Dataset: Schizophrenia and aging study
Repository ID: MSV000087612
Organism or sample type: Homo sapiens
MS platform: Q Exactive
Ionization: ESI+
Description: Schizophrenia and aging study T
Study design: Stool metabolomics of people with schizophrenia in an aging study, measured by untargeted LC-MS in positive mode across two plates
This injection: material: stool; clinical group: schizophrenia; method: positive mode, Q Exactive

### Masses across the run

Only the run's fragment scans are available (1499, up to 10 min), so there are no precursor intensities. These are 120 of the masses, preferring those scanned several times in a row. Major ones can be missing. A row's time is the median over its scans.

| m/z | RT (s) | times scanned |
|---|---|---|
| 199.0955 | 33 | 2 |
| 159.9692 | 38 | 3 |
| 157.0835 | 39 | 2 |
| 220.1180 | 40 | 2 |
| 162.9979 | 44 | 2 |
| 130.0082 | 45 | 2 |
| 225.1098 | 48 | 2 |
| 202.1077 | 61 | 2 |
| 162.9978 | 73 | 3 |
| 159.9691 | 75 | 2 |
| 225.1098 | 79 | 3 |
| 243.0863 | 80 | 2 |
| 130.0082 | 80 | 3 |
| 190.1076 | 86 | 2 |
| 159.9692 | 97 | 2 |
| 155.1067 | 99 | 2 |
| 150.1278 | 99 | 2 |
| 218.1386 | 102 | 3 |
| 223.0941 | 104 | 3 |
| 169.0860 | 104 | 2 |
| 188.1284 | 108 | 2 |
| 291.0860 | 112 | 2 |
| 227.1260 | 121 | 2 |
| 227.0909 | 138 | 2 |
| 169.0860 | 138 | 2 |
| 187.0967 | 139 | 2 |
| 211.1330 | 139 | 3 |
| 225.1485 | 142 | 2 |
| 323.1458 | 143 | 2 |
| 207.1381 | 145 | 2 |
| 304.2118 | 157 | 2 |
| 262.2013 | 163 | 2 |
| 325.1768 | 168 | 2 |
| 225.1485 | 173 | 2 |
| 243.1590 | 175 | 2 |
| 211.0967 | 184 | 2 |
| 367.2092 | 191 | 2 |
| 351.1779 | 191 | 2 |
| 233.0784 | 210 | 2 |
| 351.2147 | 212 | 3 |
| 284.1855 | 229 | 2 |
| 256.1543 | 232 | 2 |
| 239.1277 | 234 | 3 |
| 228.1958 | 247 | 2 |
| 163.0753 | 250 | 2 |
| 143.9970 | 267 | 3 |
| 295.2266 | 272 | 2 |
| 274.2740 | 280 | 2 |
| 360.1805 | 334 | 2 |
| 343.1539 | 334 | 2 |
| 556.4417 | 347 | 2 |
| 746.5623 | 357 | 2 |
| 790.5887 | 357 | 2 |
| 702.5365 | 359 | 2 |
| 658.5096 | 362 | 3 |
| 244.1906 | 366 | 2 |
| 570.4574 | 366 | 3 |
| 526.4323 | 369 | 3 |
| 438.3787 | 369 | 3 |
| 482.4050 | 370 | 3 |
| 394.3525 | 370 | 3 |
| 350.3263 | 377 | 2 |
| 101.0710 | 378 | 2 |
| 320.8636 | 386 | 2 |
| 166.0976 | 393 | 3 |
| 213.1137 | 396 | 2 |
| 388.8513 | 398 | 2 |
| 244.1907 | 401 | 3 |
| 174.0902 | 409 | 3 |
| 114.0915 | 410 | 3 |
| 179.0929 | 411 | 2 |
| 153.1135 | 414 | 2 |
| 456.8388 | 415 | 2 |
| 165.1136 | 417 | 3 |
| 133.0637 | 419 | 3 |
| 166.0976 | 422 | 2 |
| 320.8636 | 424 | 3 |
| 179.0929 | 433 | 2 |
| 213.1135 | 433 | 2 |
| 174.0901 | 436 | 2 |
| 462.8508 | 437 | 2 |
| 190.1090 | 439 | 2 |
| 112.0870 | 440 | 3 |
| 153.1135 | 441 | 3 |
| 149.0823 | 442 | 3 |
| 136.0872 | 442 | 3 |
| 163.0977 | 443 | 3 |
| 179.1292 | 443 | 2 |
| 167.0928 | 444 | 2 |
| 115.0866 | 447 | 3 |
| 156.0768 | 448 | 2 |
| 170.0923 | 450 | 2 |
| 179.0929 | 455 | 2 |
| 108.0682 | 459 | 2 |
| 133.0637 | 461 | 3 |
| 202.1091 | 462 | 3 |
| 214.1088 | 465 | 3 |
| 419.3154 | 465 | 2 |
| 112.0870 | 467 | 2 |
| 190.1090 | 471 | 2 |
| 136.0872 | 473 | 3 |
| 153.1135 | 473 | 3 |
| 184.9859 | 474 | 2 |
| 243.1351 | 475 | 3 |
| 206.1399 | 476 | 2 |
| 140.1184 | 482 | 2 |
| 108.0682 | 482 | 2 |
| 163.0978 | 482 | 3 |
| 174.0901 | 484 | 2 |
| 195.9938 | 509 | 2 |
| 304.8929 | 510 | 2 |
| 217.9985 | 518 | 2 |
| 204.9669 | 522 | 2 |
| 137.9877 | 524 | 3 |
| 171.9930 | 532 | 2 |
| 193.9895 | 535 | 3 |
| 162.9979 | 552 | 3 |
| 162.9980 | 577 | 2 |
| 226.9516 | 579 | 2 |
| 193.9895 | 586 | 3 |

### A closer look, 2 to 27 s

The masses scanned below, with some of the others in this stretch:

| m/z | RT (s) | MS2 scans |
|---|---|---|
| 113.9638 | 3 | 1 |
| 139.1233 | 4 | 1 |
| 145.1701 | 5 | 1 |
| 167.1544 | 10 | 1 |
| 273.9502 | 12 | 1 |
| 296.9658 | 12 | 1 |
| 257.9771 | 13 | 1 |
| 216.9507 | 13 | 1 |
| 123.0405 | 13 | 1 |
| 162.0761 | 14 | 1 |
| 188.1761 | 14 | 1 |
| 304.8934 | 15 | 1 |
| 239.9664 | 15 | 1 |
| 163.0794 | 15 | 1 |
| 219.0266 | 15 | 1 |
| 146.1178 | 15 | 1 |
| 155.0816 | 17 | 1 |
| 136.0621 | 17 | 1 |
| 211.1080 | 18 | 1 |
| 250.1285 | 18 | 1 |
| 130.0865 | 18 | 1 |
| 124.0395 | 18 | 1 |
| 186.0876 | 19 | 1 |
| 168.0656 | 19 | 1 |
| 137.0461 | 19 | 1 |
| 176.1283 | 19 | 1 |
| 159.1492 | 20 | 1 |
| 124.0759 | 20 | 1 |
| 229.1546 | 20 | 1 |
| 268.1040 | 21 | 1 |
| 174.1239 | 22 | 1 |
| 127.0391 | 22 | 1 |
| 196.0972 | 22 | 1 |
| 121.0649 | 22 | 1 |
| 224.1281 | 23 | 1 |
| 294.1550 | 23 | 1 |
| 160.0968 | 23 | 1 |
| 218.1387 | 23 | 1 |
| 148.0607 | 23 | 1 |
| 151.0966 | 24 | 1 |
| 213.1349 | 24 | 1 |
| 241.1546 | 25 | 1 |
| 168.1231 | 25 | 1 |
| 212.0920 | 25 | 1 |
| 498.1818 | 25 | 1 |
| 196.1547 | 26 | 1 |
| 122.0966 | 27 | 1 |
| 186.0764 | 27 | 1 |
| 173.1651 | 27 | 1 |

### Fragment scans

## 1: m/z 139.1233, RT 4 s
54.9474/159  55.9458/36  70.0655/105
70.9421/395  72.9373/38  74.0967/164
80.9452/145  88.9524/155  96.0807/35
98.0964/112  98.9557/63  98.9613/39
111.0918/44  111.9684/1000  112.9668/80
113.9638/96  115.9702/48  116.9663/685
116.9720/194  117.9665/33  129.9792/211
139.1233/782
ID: Tentative composition C8H15N2+. The call may need more than this one scan. Some main peaks are unassigned, so the spectrum may be mixed.

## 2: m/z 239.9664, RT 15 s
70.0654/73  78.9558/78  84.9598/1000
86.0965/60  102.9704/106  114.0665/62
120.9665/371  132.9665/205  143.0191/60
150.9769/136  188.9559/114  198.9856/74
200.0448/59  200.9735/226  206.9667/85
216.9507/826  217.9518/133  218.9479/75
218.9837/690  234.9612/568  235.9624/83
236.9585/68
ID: Reads as inorganic or metal-containing ion.

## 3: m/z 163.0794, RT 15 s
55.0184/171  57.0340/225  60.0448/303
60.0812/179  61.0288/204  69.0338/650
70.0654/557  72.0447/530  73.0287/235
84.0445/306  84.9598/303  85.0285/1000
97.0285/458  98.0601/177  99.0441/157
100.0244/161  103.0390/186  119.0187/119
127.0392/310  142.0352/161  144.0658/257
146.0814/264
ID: Likely formula C6H13NO5 ([M+H-H2O]+, ion C6H12NO4+). What was isolated is the M+1 isotope of that ion.

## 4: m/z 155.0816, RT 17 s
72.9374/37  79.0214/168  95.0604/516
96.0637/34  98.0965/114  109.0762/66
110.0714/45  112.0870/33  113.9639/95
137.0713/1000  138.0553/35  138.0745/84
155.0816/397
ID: Likely formula C7H10N2O2 ([M+H]+, ion C7H11N2O2+).

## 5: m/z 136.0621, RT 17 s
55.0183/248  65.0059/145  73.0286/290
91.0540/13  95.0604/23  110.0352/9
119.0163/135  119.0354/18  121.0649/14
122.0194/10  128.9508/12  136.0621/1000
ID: Tentative composition C5H6N5+.

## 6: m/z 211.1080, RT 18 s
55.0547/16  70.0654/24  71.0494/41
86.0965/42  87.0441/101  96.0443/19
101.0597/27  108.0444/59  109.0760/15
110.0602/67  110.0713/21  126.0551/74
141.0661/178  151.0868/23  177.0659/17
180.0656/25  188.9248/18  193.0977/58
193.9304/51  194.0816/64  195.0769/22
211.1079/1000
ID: Composition C10H15N2O3+; not identified further.

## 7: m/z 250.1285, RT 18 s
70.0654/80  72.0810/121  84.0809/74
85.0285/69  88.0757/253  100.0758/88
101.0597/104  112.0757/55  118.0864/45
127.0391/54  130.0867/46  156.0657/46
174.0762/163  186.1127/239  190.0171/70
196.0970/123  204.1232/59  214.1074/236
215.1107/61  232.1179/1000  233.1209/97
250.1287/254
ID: Likely formula C10H19NO6 ([M+H]+, ion C10H20NO6+).
Chance of each structure for C10H19NO6 [M+H]+: CC(C)C(NCC1(O)OCC(O)C1O)C(=O)O (in silico) 0.12 | CC(C)C(NCC(=O)C(O)C(O)CO)C(=O)O 0.08 | none of these 0.80

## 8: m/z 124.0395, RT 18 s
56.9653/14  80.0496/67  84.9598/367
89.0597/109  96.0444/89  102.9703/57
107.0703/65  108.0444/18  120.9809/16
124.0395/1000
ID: Likely nicotinic acid, O=C(O)c1cccnc1 (C6H5NO2, [M+H]+).

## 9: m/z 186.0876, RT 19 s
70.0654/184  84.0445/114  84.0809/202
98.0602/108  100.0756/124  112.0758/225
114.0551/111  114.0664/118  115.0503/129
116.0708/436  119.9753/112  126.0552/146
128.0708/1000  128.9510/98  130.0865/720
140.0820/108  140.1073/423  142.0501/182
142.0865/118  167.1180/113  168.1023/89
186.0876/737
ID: Likely formula C7H11N3O3 ([M+H]+, ion C7H12N3O3+). This scan alone may not settle the call.

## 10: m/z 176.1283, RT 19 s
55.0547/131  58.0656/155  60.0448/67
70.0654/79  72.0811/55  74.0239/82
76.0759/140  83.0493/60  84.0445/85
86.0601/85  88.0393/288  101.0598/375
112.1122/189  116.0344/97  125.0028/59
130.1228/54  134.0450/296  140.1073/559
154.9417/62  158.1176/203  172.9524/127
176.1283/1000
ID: Likely formula C8H17NO3 ([M+H]+, ion C8H18NO3+).
Chance of each structure for C8H17NO3 [M+H]+: 5-(2-hydroxypropylamino)pentanoic acid, CC(O)CNCCCCC(=O)O 0.32 | 5-(1-hydroxypropan-2-ylamino)pentanoic acid, CC(CO)NCCCCC(=O)O 0.06 | none of these 0.62

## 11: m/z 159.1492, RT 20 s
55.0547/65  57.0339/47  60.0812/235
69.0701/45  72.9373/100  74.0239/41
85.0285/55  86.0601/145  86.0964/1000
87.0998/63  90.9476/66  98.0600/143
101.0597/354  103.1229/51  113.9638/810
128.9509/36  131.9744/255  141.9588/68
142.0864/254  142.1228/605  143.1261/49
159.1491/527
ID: Best structure, with high confidence: C3:0 Cadaverine, CCC(=O)NCCCCCN (C8H18N2O, [M+H]+). Class: Carboxylic acids and derivatives.
Chance of each structure for C8H18N2O [M+H]+: C3:0 Cadaverine, CCC(=O)NCCCCCN 0.92 | none of these 0.08

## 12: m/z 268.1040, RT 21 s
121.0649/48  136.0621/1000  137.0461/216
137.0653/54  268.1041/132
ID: Best structure, with high confidence: Adenosine, Nc1ncnc2c1ncn2C1OC(CO)C(O)C1O (C10H13N5O4, [M+H]+). Class: Purine nucleosides.
Chance of each structure for C10H13N5O4 [M+H]+: Adenosine, Nc1ncnc2c1ncn2C1OC(CO)C(O)C1O 0.92 | none of these 0.08

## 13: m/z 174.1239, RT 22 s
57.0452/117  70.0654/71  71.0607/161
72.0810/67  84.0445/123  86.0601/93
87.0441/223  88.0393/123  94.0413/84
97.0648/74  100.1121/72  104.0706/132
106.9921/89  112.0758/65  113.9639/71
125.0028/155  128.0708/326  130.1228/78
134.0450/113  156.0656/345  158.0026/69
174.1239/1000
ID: Likely formula C7H15N3O2 ([M+H]+, ion C7H16N3O2+). This scan alone may not settle the call.
Chance of each structure for C7H15N3O2 [M+H]+: NIO, CC(=N)NCCCC(N)C(=O)O 0.11 | CN=C(N)NC(C(=O)O)C(C)C (in silico) 0.07 | none of these 0.82

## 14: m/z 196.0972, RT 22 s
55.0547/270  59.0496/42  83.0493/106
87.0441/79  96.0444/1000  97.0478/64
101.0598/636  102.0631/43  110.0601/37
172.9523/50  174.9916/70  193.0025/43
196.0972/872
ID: Composition C10H14NO3+; not identified further.
Chance of each structure for C10H13NO3 [M+H]+: 5-(4-oxo-1-pyridinyl)pentanoic acid, O=C(O)CCCCn1ccc(=O)cc1 0.14 | O=C([O-])CCCC[n+]1cccc(O)c1 (in silico) 0.03 | none of these 0.83

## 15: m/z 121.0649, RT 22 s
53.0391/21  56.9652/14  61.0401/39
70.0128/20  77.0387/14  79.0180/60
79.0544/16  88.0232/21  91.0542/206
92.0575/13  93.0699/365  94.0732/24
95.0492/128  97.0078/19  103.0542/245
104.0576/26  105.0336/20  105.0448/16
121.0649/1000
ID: Composition C8H9O+; not identified further.

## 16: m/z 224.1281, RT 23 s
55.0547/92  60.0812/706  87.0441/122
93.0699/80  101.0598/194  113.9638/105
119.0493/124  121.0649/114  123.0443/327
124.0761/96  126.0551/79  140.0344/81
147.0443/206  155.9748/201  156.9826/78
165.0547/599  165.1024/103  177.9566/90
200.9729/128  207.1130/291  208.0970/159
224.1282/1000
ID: Composition C12H18NO3+; not identified further.

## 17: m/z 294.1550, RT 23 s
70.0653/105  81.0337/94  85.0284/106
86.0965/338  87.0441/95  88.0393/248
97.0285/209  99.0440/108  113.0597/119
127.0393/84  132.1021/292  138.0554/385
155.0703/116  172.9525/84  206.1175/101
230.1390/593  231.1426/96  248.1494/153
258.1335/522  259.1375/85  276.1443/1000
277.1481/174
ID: Likely formula C12H23NO7 ([M+H]+, ion C12H24NO7+).
Chance of each structure for C12H23NO7 [M+H]+: CC(C)CC(NCC(=O)C(O)C(O)C(O)CO)C(=O)O 0.06 | CC(C)CC(NC(C=O)C(O)C(O)C(O)CO)C(=O)O 0.04 | none of these 0.90

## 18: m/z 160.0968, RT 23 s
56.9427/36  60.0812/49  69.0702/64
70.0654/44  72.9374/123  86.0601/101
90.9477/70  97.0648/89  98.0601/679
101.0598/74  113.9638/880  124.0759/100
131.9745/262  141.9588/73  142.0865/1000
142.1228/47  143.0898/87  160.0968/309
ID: Likely formula C7H13NO3 ([M+H]+, ion C7H14NO3+).

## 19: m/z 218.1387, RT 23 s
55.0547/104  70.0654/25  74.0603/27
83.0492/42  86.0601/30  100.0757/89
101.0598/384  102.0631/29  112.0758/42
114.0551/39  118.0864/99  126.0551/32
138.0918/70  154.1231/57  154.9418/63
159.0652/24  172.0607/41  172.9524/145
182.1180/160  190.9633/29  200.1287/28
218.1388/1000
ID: Composition C10H20NO4+; not identified further.

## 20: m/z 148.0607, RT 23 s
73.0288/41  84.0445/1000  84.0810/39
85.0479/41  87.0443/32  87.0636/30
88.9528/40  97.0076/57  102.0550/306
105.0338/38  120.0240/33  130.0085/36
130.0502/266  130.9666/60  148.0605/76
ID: Level 3: C5H9NO4 | [M+H]+ | glutamic acid or isomer | NC(CCC(=O)O)C(=O)O

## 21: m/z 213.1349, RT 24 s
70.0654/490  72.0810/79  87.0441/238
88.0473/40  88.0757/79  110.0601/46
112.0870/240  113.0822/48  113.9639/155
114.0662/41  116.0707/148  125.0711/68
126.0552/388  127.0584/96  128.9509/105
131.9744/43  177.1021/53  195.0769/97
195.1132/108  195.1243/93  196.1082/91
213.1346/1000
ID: Tentative composition C9H17N4O2+.

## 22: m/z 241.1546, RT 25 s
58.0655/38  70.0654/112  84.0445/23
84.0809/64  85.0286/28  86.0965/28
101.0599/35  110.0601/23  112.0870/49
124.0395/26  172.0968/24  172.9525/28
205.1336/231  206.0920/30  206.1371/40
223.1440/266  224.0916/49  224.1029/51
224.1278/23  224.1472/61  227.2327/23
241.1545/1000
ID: Composition C12H21N2O3+; not identified further.

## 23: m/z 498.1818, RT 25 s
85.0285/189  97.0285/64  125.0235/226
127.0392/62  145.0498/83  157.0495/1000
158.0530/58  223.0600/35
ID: Likely formula C19H28O14 ([M+NH4]+, ion C19H32NO14+).
Chance of each structure for C19H28O14 [M+NH4]+: COc1cc(OC2OC(COC3OC(CO)C(O)C(O)C3O)C(O)C(O)C2O)cc(O)c1O (in silico) 0.09 | COc1c(O)cc(OC2OC(COC3OC(CO)C(O)C(O)C3O)C(O)C(O)C2O)cc1O (in silico) 0.04 | none of these 0.87

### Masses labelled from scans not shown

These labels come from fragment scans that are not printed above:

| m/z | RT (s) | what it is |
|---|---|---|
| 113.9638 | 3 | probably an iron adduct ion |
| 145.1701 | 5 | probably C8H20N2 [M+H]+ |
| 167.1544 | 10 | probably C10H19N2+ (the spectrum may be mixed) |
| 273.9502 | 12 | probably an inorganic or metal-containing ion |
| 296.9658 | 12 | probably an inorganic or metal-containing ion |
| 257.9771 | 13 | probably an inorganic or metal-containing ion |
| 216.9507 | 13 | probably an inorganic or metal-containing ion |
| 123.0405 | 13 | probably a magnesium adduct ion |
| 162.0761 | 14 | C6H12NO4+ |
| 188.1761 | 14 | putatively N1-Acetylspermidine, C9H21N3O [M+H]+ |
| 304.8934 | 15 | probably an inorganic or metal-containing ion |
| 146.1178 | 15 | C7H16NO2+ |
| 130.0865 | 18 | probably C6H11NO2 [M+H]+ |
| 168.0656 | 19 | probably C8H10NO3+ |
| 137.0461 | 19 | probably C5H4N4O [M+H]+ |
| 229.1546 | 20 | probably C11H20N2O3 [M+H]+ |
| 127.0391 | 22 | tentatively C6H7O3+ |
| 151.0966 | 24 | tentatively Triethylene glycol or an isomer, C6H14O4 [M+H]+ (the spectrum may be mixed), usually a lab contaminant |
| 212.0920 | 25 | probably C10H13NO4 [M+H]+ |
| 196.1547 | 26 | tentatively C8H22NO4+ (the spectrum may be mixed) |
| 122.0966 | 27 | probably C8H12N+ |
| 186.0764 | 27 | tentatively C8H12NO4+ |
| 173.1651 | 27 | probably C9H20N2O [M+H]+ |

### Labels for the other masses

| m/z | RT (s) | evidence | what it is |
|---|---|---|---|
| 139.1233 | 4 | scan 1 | tentatively C8H15N2+ (the spectrum may be mixed) |
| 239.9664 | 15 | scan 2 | probably an inorganic or metal-containing ion |
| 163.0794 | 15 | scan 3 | perhaps an isotope peak of C6H12NO4+ |
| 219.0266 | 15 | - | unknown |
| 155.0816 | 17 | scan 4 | probably C7H10N2O2 [M+H]+ |
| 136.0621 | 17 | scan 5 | tentatively C5H6N5+ |
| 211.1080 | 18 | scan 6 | C10H15N2O3+ |
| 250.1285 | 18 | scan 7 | probably C10H19NO6 [M+H]+ |
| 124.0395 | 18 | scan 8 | likely nicotinic acid, C6H5NO2 [M+H]+ |
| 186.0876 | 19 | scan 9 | probably C7H11N3O3 [M+H]+ |
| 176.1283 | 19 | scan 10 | probably C8H17NO3 [M+H]+ |
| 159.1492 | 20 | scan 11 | C3:0 Cadaverine, C8H18N2O [M+H]+ |
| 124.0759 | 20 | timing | probably [M+H-2H2O]+ of the molecule that gives 160.0968 (C7H13NO3) |
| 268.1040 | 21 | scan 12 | Adenosine, C10H13N5O4 [M+H]+ |
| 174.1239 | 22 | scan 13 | probably C7H15N3O2 [M+H]+ |
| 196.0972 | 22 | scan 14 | C10H14NO3+ |
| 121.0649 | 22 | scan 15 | C8H9O+ |
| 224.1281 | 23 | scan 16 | C12H18NO3+ |
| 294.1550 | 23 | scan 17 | probably C12H23NO7 [M+H]+ |
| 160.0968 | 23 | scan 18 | probably C7H13NO3 [M+H]+ |
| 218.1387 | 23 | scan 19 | C10H20NO4+ |
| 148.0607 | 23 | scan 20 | tentatively glutamic acid or an isomer, C5H9NO4 [M+H]+ |
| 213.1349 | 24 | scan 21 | tentatively C9H17N4O2+ |
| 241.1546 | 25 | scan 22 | C12H21N2O3+ |
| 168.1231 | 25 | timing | probably [M+NH4]+ of the molecule that gives 151.0966 (tentatively Triethylene glycol or an isomer), usually a lab contaminant |
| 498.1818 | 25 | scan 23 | probably C19H28O14 [M+NH4]+ |

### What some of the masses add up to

- At 23 s, 2 masses probably come from one molecule, C7H13NO3: 160.0968 [M+H]+ and 124.0759 [M+H-2H2O]+.
- At 24 s, 2 masses probably come from one molecule, tentatively Triethylene glycol or an isomer (C6H14O4), usually a lab contaminant: 151.0966 [M+H]+ and 168.1231 [M+NH4]+.